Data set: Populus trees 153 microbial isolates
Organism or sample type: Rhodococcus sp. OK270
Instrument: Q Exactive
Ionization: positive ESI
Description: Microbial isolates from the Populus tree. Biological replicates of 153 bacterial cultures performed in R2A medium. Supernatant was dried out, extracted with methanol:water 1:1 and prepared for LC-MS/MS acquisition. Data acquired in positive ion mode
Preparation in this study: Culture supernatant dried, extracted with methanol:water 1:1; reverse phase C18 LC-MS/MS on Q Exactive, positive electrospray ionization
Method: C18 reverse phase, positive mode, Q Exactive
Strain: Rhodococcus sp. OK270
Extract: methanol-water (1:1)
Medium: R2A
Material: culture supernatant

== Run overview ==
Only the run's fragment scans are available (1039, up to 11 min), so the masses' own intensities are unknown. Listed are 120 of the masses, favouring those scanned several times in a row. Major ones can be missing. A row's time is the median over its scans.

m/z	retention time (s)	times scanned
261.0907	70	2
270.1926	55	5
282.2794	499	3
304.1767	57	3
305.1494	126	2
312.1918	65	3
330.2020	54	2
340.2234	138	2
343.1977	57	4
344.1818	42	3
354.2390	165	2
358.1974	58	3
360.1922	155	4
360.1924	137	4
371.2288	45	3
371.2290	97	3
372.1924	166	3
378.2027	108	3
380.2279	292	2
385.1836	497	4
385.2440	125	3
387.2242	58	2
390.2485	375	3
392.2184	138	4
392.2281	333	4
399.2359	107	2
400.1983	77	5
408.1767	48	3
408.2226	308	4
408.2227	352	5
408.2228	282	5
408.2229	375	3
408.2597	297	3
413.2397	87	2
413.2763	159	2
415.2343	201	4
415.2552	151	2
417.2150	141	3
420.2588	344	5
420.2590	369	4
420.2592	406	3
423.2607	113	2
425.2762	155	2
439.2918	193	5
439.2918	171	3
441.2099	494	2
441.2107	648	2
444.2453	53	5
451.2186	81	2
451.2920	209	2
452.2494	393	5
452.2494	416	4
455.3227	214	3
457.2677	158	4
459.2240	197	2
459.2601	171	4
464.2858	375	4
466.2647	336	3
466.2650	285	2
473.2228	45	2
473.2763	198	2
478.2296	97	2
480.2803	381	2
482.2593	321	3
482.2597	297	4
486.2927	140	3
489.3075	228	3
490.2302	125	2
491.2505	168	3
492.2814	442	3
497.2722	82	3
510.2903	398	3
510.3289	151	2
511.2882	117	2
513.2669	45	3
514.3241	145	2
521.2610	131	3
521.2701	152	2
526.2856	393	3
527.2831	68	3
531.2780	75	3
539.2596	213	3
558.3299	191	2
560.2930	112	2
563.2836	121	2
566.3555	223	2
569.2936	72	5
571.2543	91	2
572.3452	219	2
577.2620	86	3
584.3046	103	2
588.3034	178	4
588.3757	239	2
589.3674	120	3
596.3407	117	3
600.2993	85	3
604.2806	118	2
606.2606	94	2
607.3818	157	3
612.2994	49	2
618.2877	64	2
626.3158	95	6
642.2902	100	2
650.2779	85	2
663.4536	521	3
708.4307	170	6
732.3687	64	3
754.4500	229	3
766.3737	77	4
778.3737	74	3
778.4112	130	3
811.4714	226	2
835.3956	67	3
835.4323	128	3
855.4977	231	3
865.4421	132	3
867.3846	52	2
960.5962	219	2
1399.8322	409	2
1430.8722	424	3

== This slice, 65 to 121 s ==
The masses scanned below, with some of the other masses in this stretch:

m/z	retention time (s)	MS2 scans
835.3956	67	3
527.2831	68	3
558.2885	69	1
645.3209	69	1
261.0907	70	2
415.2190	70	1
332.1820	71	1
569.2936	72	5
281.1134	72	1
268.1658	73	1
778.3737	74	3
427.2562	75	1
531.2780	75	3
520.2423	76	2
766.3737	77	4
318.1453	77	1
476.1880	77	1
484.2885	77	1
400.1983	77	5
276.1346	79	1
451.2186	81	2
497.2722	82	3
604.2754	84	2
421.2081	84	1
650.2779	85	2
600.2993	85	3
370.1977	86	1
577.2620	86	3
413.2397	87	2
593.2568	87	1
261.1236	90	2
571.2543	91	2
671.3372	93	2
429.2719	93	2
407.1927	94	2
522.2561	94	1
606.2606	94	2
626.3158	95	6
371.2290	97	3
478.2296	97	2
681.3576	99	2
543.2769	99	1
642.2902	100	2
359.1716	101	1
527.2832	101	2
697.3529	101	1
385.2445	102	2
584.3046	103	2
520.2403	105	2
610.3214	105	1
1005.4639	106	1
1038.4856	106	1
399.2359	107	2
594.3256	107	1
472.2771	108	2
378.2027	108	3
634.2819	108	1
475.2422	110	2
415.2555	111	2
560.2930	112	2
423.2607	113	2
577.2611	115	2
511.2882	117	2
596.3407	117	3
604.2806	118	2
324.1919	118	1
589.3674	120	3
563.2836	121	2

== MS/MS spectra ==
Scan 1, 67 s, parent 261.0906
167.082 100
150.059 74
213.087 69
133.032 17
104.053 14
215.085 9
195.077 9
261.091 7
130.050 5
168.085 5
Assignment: Neutral formula C10H16N2O4S ([M+H]+); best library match PyroGlu-Met, SMILES CSCCC(NC(=O)C1CCC(=O)N1)C(=O)O.
Annotated peaks: 261.091 C10H17N2O4S+ (precursor); 215.085 C9H15N2O2S+ loss of CH2O2; 213.087 C9H13N2O4+ loss of CH4S; 195.077 C9H11N2O3+; 167.082 C8H11N2O2+ loss of C2H6O2S; 150.059 C5H12NO2S+ from *NC(CCSC)C(=O)O; 133.032 C5H9O2S+ from *C(CCSC)C(=O)O; 130.050 C5H8NO3+; 104.053 C4H10NS+

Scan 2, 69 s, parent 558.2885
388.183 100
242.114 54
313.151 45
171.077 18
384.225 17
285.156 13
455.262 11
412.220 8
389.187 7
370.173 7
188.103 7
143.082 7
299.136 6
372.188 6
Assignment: Ion C23H40N7O9+, likely [M+H]+ of C23H39N7O9; structure open.
Annotated peaks: 455.262 C20H35N6O6+; 412.220 C18H30N5O6+; 388.183 C15H26N5O7+; 372.188 C15H26N5O6+; 370.173 C15H24N5O6+; 313.151 C13H21N4O5+; 299.136 C12H19N4O5+; 285.156 C12H21N4O4+; 242.114 C10H16N3O4+; 188.103 C7H14N3O3+; 171.077 C7H11N2O3+; 143.082 C6H11N2O2+

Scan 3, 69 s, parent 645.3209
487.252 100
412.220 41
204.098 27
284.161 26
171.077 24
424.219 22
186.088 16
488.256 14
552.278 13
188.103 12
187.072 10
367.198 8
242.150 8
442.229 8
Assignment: Ion C26H45N8O11+, likely [M+H]+ of C26H44N8O11; structure open.
Annotated peaks: 552.278 C24H38N7O8+ loss of C2H7NO3; 487.252 C20H35N6O8+; 242.150 C11H20N3O3+; 204.098 C7H14N3O4+; 188.103 C7H14N3O3+; 187.072 C7H11N2O4+; 186.088 C7H12N3O3+; 171.077 C7H11N2O3+

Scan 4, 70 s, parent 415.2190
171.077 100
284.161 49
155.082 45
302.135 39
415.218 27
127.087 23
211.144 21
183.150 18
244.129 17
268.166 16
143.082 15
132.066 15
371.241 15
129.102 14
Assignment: Ion C18H31N4O7+, likely [M+H]+ of C18H30N4O7; structure open.
Annotated peaks: 415.218 C18H31N4O7+ (precursor); 302.135 C12H20N3O6+; 284.161 C13H22N3O4+; 268.166 C13H22N3O3+; 244.129 C10H18N3O4+; 211.144 C11H19N2O2+; 183.150 C10H19N2O+; 171.077 C7H11N2O3+; 155.082 C7H11N2O2+; 143.082 C6H11N2O2+; 132.066 C5H10NO3+; 127.087 C6H11N2O+

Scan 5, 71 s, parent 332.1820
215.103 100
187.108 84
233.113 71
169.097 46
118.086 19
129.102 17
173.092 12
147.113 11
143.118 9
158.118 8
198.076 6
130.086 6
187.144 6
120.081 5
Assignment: Ion C14H26N3O6+, likely [M+H]+ of C14H25N3O6; structure open.
Annotated peaks: 233.113 C9H17N2O5+ loss of C5H9NO; 215.103 C9H15N2O4+; 198.076 C9H12NO4+; 187.144 C9H19N2O2+; 187.108 C8H15N2O3+; 173.092 C7H13N2O3+; 169.097 C8H13N2O2+; 158.118 C8H16NO2+; 147.113 C6H15N2O2+; 143.118 C7H15N2O+; 130.086 C6H12NO2+; 120.081 C8H10N+; 118.086 C5H12NO2+

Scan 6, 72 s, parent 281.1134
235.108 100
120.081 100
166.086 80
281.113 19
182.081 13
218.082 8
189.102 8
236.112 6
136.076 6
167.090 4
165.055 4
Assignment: Tentative: Asp-Phe (C13H16N2O5, [M+H]+), NC(CC(=O)O)C(O)=NC(Cc1ccccc1)C(=O)O, or a close isomer.
Annotated peaks: 281.113 C13H17N2O5+ (precursor); 235.108 C12H15N2O3+ loss of CH2O2; 166.086 C9H12NO2+; 120.081 C8H10N+

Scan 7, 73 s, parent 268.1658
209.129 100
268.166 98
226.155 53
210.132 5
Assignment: Ion formula C13H22N3O3+; adduct and structure open.
Annotated peaks: 268.166 C13H22N3O3+ (precursor); 226.155 C11H20N3O2+ loss of C2H2O; 209.129 C11H17N2O2+ loss of C2H5NO

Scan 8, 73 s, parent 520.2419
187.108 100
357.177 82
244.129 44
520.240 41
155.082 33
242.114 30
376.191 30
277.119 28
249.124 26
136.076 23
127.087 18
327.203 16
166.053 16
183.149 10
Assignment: Ion C24H34N5O8+, likely [M+H]+ of C24H33N5O8; structure open.
Annotated peaks: 520.240 C24H34N5O8+ (precursor); 376.191 C22H24N4O2+•; 357.177 C15H25N4O6+; 327.203 C15H27N4O4+; 277.119 C14H17N2O4+; 249.124 C13H17N2O3+; 244.129 C10H18N3O4+; 242.114 C10H16N3O4+; 187.108 C8H15N2O3+; 183.149 C10H19N2O+; 166.053 C11H6N2+•; 155.082 C7H11N2O2+; 136.076 C8H10NO+; 127.087 C6H11N2O+

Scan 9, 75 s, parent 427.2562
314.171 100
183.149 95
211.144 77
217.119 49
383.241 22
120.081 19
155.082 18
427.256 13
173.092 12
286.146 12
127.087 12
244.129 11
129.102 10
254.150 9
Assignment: Ion C20H35N4O6+, likely [M+H]+ of C20H34N4O6; structure open.
Annotated peaks: 427.256 C20H35N4O6+ (precursor); 383.241 C19H33N3O5+•; 314.171 C14H24N3O5+; 254.150 C12H20N3O3+; 244.129 C10H18N3O4+; 217.119 C9H17N2O4+; 211.144 C11H19N2O2+; 183.149 C10H19N2O+; 173.092 C7H13N2O3+; 155.082 C7H11N2O2+; 127.087 C6H11N2O+; 120.081 C8H10N+

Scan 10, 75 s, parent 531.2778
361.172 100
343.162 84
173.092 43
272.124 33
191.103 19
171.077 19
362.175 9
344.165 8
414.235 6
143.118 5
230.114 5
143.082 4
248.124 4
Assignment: Ion C22H39N6O9+, likely [M+H]+ of C22H38N6O9; structure open.
Annotated peaks: 414.235 C18H32N5O6+; 361.172 C14H25N4O7+; 343.162 C14H23N4O6+; 272.124 C11H18N3O5+; 248.124 C9H18N3O5+; 230.114 C9H16N3O4+; 191.103 C7H15N2O4+; 173.092 C7H13N2O3+; 171.077 C7H11N2O3+; 143.118 C7H15N2O+; 143.082 C6H11N2O2+

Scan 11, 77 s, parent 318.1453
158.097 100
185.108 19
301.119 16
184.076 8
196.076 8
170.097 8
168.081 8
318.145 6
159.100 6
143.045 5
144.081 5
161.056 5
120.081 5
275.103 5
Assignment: Ion C16H20N3O4+, likely [M+H]+ of C16H19N3O4; structure open. Class: Harmala alkaloids.
Candidates for C16H19N3O4 [M+H]+, with the chance of each: 14% CC1NC(C(=O)NC(CO)C(=O)O)Cc2c1[nH]c1ccccc21 (in silico); 86% not listed
Annotated peaks: 318.145 C16H20N3O4+ (precursor); 301.119 C16H17N2O4+ loss of NH3; 275.103 C14H15N2O4+ loss of C2H5N; 196.076 C13H10NO+; 185.108 C12H13N2+; 184.076 C12H10NO+; 170.097 C12H12N+; 168.081 C12H10N+; 161.056 C5H9N2O4+; 158.097 C11H12N+; 144.081 C10H10N+; 143.045 C5H7N2O3+; 120.081 C8H10N+

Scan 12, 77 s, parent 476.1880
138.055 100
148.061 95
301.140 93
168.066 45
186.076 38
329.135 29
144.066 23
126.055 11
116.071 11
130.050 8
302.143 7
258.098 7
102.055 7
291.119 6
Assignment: Tentative: (anNAM)-Ae (C19H29N3O11, [M+H]+), CC(=O)NC1C2OCC(O2)C(O)C1OC(C)C(=O)NC(C)C(=O)NC(CCC(=O)O)C(=O)O, or a close isomer.
Annotated peaks: 329.135 C14H21N2O7+; 301.140 C13H21N2O6+; 258.098 C11H16NO6+; 186.076 C8H12NO4+; 168.066 C8H10NO3+; 148.061 C5H10NO4+; 144.066 C6H10NO3+; 138.055 C7H8NO2+; 130.050 C5H8NO3+; 126.055 C6H8NO2+; 116.071 C5H10NO2+; 102.055 C4H8NO2+

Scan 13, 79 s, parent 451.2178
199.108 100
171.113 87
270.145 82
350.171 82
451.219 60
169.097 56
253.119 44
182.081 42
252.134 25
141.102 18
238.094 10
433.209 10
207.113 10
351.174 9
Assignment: Ion C21H31N4O7+, likely [M+H]+ of C21H30N4O7; structure open. Class: Polypeptides.
Candidates for C21H30N4O7 [M+H]+, with the chance of each: 16% CC(NC(=O)C1CCCN1C(=O)C(N)C(C)O)C(=O)NC(Cc1ccc(O)cc1)C(=O)O (in silico); 84% not listed
Annotated peaks: 451.219 C21H31N4O7+ (precursor); 433.209 C21H29N4O6+ loss of H2O; 350.171 C17H24N3O5+; 270.145 C12H20N3O4+; 253.119 C12H17N2O4+; 252.134 C12H18N3O3+; 207.113 C11H15N2O2+; 199.108 C9H15N2O3+; 182.081 C9H12NO3+; 171.113 C8H15N2O2+; 169.097 C8H13N2O2+; 141.102 C7H13N2O+

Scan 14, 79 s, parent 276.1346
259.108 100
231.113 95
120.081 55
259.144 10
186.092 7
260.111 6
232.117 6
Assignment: Ion formula C14H18N3O3+; adduct and structure open.
Annotated peaks: 259.108 C14H15N2O3+ loss of NH3; 231.113 C13H15N2O2+ loss of CH3NO; 186.092 C12H12NO+ loss of C2H6N2O2; 120.081 C8H10N+

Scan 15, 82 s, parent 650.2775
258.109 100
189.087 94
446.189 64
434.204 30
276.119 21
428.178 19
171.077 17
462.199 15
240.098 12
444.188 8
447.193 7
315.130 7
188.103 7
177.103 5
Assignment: Ion C28H40N7O11+, likely [M+H]+ of C28H39N7O11; structure open.
Annotated peaks: 446.189 C17H28N5O9+; 428.178 C17H26N5O8+; 276.119 C10H18N3O6+; 258.109 C10H16N3O5+; 240.098 C10H14N3O4+; 189.087 C7H13N2O4+; 188.103 C7H14N3O3+; 177.103 C10H13N2O+; 171.077 C7H11N2O3+

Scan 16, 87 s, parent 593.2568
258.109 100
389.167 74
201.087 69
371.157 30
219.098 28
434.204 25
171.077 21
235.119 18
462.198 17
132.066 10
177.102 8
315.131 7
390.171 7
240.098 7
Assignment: Ion C26H37N6O10+, likely [M+H]+ of C26H36N6O10; structure open.
Candidates for C26H36N6O10 [M+H]+, with the chance of each: 21% NCC(=O)NC(Cc1ccccc1)C(=O)N1CC(O)CC1C(=O)NCC(=O)NC(CO)C(=O)N1CC(O)CC1C(=O)O (in silico); 79% not listed
Annotated peaks: 462.198 C21H28N5O7+; 389.167 C15H25N4O8+; 371.157 C15H23N4O7+; 315.131 C12H19N4O6+; 258.109 C10H16N3O5+; 240.098 C10H14N3O4+; 235.119 C11H15N4O2+; 219.098 C8H15N2O5+; 201.087 C8H13N2O4+; 177.102 C10H13N2O+; 171.077 C7H11N2O3+; 132.066 C5H10NO3+

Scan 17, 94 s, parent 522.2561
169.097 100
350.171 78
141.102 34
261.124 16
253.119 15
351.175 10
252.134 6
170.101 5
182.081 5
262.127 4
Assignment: Ion C24H36N5O8+, likely [M+H]+ of C24H35N5O8; structure open.
Annotated peaks: 350.171 C17H24N3O5+; 261.124 C14H17N2O3+; 253.119 C12H17N2O4+; 252.134 C12H18N3O3+; 182.081 C9H12NO3+; 169.097 C8H13N2O2+; 141.102 C7H13N2O+

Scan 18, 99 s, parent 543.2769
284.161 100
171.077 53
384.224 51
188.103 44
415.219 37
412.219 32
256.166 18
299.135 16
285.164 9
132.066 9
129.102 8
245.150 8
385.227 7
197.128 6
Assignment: Ion C23H39N6O9+, likely [M+H]+ of C23H38N6O9; structure open.
Annotated peaks: 415.219 C18H31N4O7+; 412.219 C18H30N5O6+; 284.161 C13H22N3O4+; 256.166 C12H22N3O3+; 245.150 C11H21N2O4+; 197.128 C10H17N2O2+; 188.103 C7H14N3O3+; 171.077 C7H11N2O3+; 132.066 C5H10NO3+

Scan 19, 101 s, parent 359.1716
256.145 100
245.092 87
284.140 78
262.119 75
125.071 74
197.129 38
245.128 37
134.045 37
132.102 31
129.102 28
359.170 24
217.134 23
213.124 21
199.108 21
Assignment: Ion C18H23N4O4+, likely [M+H]+ of C18H22N4O4; structure open.
Candidates for C18H22N4O4 [M+H]+, with the chance of each: 38% O=C(O)CNC(=O)C(Cc1c[nH]c2ccccc12)NC(=O)C1CCCN1; 62% not listed
Annotated peaks: 359.170 C18H23N4O4+ (precursor); 284.140 C16H18N3O2+ loss of C2H5NO2; 262.119 C13H16N3O3+ loss of C5H7NO; 256.145 C15H18N3O+; 245.128 C14H17N2O2+; 245.092 C13H13N2O3+; 217.134 C13H17N2O+; 213.124 C10H17N2O3+; 199.108 C9H15N2O3+; 197.129 C10H17N2O2+; 134.045 C4H8NO4+; 132.102 C6H14NO2+; 125.071 C6H9N2O+

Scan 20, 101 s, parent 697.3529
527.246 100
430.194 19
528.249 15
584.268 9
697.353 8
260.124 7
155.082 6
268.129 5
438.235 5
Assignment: Ion C30H49N8O11+, likely [M+H]+ of C30H48N8O11; structure open.
Annotated peaks: 697.353 C30H49N8O11+ (precursor); 584.268 C24H38N7O10+; 527.246 C22H35N6O9+; 430.194 C17H28N5O8+; 268.129 C12H18N3O4+; 260.124 C10H18N3O5+; 155.082 C7H11N2O2+

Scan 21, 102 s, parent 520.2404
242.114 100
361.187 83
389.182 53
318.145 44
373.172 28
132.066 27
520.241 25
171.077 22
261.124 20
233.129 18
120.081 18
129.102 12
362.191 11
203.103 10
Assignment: Ion C24H34N5O8+, likely [M+H]+ of C24H33N5O8; structure open.
Candidates for C24H33N5O8 [M+H]+, with the chance of each: 16% CC(NC(=O)CNC(=O)C1CC(O)CN1C(=O)C(N)Cc1ccccc1)C(=O)N1CC(O)CC1C(=O)O (in silico); 84% not listed
Annotated peaks: 520.241 C24H34N5O8+ (precursor); 389.182 C19H25N4O5+; 373.172 C15H25N4O7+; 318.145 C16H20N3O4+; 261.124 C14H17N2O3+; 242.114 C10H16N3O4+; 233.129 C13H17N2O2+; 203.103 C8H15N2O4+; 171.077 C7H11N2O3+; 132.066 C5H10NO3+; 120.081 C8H10N+

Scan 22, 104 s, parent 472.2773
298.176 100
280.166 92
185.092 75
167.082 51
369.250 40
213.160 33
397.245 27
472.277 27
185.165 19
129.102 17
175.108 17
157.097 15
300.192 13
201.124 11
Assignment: Ion C21H38N5O7+, likely [M+H]+ of C21H37N5O7; structure open.
Annotated peaks: 472.277 C21H38N5O7+ (precursor); 397.245 C19H33N4O5+ loss of C2H5NO2; 369.250 C18H33N4O4+; 300.192 C14H26N3O4+; 298.176 C14H24N3O4+; 280.166 C14H22N3O3+; 213.160 C11H21N2O2+; 201.124 C9H17N2O3+; 185.165 C10H21N2O+; 185.092 C8H13N2O3+; 175.108 C7H15N2O3+; 167.082 C8H11N2O2+; 157.097 C7H13N2O2+

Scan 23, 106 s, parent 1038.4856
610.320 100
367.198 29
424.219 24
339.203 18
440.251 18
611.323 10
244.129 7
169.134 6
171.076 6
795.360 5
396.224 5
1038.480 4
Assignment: Fragments with one fitting formula: 171.076 C7H11N2O3+, 169.134 C9H17N2O+. Formula: undetermined. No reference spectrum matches.

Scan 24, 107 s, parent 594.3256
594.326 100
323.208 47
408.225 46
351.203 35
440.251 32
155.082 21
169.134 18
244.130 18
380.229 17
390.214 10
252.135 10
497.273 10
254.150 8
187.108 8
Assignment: Ion C27H44N7O8+, likely [M+H]+ of C27H43N7O8; structure open.
Annotated peaks: 594.326 C27H44N7O8+ (precursor); 497.273 C22H37N6O7+ loss of C5H7NO; 440.251 C20H34N5O6+; 408.225 C19H30N5O5+; 323.208 C16H27N4O3+; 254.150 C12H20N3O3+; 252.135 C12H18N3O3+; 244.130 C10H18N3O4+; 187.108 C8H15N2O3+; 169.134 C9H17N2O+; 155.082 C7H11N2O2+

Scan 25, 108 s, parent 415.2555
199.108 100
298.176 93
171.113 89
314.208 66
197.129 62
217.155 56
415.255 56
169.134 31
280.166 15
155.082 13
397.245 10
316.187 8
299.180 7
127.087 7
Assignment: Ion C19H35N4O6+, likely [M+H]+ of C19H34N4O6; structure open.
Candidates for C19H34N4O6 [M+H]+, with the chance of each: 18% CC(C)C(NC(=O)C(NC(=O)C1CCCN1C(=O)C(N)C(C)O)C(C)C)C(=O)O (in silico); 82% not listed
Annotated peaks: 415.255 C19H35N4O6+ (precursor); 397.245 C19H33N4O5+ loss of H2O; 316.187 C14H26N3O5+ loss of C5H9NO; 314.208 C15H28N3O4+; 298.176 C14H24N3O4+; 280.166 C14H22N3O3+; 217.155 C10H21N2O3+; 199.108 C9H15N2O3+; 197.129 C10H17N2O2+; 171.113 C8H15N2O2+; 169.134 C9H17N2O+; 155.082 C7H11N2O2+; 127.087 C6H11N2O+

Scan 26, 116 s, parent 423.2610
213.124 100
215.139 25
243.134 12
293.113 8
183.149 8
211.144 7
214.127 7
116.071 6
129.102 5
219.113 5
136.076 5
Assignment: Ion C21H35N4O5+, likely [M+H]+ of C21H34N4O5; structure open.
Candidates for C21H34N4O5 [M+H]+, with the chance of each: 7% CCC(C)C(NC(=O)C1CCCN1)C(=O)N1CCCC1C(=O)N1CCCC1C(=O)O (in silico); 4% CC(C)CC(NC(=O)C1CCCN1)C(=O)N1CCCC1C(=O)N1CCCC1C(=O)O (in silico); 89% not listed
Annotated peaks: 293.113 C14H17N2O5+; 243.134 C11H19N2O4+; 219.113 C12H15N2O2+; 215.139 C10H19N2O3+; 213.124 C10H17N2O3+; 211.144 C11H19N2O2+; 183.149 C10H19N2O+; 136.076 C8H10NO+; 116.071 C5H10NO2+

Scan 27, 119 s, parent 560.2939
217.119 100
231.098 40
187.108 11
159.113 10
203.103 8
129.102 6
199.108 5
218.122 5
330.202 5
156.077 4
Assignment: Ion C24H42N5O10+, likely [M+H]+ of C24H41N5O10; structure open.
Annotated peaks: 330.202 C15H28N3O5+; 231.098 C9H15N2O5+; 217.119 C9H17N2O4+; 203.103 C8H15N2O4+; 199.108 C9H15N2O3+; 187.108 C8H15N2O3+; 159.113 C7H15N2O2+; 156.077 C6H10N3O2+

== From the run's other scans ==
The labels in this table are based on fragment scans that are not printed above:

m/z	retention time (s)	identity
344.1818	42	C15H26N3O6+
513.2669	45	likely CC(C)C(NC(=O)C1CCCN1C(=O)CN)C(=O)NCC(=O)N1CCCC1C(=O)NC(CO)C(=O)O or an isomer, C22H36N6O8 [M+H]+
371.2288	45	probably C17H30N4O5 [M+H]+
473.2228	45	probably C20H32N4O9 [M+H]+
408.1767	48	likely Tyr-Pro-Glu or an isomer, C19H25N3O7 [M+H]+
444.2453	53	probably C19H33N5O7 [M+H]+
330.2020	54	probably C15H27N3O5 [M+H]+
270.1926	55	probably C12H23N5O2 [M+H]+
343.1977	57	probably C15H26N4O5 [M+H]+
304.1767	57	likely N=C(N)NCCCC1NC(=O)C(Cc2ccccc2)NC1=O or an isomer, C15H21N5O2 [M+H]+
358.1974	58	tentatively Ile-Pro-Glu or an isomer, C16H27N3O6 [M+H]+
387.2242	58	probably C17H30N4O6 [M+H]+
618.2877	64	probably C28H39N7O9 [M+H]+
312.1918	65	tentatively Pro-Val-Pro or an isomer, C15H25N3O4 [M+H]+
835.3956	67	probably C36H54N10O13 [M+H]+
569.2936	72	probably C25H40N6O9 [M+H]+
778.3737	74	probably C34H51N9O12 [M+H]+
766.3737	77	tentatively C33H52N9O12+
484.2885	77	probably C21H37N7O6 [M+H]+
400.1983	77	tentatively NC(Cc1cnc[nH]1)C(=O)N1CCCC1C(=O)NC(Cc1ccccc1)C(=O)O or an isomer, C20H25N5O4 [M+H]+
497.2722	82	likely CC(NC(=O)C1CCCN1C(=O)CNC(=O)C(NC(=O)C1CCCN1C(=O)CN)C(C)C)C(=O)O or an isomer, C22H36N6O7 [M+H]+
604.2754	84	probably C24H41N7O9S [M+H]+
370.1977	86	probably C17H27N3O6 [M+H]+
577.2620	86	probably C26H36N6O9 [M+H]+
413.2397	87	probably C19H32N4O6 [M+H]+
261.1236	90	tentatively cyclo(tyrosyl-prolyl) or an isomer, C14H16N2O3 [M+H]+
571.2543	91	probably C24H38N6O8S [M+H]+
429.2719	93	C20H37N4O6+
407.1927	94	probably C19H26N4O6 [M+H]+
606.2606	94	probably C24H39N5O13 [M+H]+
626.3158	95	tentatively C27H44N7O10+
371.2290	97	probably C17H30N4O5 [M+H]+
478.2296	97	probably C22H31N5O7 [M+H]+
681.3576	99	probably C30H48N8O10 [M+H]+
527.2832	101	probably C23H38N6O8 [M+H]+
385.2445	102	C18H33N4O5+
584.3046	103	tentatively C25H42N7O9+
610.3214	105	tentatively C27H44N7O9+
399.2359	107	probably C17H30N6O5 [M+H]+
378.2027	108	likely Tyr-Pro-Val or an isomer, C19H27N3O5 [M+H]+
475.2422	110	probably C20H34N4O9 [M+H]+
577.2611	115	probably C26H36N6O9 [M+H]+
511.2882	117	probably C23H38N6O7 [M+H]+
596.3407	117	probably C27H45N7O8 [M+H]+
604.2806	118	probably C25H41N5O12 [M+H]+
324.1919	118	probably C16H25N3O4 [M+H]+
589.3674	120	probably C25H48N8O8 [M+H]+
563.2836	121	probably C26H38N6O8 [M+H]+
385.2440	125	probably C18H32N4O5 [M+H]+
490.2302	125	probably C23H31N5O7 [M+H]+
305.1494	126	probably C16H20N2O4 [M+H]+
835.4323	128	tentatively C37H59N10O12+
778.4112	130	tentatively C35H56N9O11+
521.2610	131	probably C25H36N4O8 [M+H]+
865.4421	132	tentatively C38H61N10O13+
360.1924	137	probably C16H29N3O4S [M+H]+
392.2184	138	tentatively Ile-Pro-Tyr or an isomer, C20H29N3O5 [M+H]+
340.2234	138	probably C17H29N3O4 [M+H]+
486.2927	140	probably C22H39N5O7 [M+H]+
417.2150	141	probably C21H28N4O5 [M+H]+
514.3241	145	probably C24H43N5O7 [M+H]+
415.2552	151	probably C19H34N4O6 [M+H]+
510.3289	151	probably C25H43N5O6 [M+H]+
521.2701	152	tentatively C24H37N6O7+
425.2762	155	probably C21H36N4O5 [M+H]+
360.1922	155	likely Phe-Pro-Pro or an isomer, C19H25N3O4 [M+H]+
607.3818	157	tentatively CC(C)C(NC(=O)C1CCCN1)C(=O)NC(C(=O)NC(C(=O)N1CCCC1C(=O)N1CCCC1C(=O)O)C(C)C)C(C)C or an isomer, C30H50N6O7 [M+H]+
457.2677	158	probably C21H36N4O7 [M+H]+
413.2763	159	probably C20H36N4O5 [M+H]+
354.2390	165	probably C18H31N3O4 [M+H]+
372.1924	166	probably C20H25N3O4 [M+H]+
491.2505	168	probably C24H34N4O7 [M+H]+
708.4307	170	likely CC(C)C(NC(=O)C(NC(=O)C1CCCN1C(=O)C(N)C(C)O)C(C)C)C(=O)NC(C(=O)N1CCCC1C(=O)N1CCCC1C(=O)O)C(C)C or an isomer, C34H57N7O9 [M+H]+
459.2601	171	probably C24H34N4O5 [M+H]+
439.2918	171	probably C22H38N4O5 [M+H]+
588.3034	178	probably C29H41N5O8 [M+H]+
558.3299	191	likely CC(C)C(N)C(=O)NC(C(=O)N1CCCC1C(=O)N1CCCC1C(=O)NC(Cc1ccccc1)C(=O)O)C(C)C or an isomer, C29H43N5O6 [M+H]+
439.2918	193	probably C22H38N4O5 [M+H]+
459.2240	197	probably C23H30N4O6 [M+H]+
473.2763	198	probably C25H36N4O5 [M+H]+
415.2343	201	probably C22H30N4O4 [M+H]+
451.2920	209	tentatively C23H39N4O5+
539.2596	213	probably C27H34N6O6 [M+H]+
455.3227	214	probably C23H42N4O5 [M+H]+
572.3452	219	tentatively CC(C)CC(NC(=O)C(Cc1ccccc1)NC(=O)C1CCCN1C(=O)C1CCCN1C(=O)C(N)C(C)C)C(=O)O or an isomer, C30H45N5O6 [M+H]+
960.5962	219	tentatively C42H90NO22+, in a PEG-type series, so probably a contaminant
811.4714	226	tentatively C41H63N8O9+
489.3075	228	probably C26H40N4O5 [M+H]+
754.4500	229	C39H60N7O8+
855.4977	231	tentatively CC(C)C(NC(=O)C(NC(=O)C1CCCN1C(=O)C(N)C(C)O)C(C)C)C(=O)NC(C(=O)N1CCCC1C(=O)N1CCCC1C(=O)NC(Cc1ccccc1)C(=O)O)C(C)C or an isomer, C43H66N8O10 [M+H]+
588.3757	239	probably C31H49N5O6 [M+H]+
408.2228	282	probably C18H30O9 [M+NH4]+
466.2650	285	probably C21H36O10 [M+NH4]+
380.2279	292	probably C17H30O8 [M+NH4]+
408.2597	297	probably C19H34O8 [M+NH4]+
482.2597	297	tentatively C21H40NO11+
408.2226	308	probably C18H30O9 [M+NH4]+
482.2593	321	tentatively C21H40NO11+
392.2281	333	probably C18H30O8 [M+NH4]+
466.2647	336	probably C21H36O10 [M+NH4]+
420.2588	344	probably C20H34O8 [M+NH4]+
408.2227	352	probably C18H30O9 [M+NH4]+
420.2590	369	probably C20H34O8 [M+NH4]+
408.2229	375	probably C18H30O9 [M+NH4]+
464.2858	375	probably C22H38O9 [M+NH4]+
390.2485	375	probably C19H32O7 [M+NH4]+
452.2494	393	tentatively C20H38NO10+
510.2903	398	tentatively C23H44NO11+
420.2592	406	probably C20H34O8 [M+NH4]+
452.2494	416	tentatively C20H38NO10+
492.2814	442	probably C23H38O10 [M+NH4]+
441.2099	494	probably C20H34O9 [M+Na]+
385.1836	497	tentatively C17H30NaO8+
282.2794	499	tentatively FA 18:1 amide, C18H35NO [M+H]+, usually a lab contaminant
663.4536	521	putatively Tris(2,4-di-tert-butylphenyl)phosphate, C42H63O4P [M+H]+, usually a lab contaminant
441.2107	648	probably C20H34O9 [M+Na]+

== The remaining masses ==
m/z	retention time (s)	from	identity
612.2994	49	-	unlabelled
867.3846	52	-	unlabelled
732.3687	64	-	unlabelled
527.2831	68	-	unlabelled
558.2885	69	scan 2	probably C23H39N7O9 [M+H]+
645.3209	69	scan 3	probably C26H44N8O11 [M+H]+
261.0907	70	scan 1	putatively PyroGlu-Met, C10H16N2O4S [M+H]+
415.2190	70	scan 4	probably C18H30N4O7 [M+H]+
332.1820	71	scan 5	probably C14H25N3O6 [M+H]+
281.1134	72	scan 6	tentatively Asp-Phe or an isomer, C13H16N2O5 [M+H]+
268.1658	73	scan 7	C13H22N3O3+
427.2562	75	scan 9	probably C20H34N4O6 [M+H]+
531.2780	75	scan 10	probably C22H38N6O9 [M+H]+
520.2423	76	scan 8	probably C24H33N5O8 [M+H]+
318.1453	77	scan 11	probably C16H19N3O4 [M+H]+
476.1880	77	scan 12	tentatively (anNAM)-Ae or an isomer, C19H29N3O11 [M+H]+
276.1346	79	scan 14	C14H18N3O3+
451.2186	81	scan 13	probably C21H30N4O7 [M+H]+
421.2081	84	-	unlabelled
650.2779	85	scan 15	probably C28H39N7O11 [M+H]+
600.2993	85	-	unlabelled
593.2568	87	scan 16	probably C26H36N6O10 [M+H]+
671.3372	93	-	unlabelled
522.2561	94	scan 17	probably C24H35N5O8 [M+H]+
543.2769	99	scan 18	probably C23H38N6O9 [M+H]+
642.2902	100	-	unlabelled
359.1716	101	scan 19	probably C18H22N4O4 [M+H]+
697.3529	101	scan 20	probably C30H48N8O11 [M+H]+
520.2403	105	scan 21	probably C24H33N5O8 [M+H]+
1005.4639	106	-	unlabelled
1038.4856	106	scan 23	unlabelled
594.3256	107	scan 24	probably C27H43N7O8 [M+H]+
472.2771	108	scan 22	probably C21H37N5O7 [M+H]+
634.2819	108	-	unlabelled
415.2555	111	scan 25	probably C19H34N4O6 [M+H]+
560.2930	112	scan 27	probably C24H41N5O10 [M+H]+
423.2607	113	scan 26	probably C21H34N4O5 [M+H]+
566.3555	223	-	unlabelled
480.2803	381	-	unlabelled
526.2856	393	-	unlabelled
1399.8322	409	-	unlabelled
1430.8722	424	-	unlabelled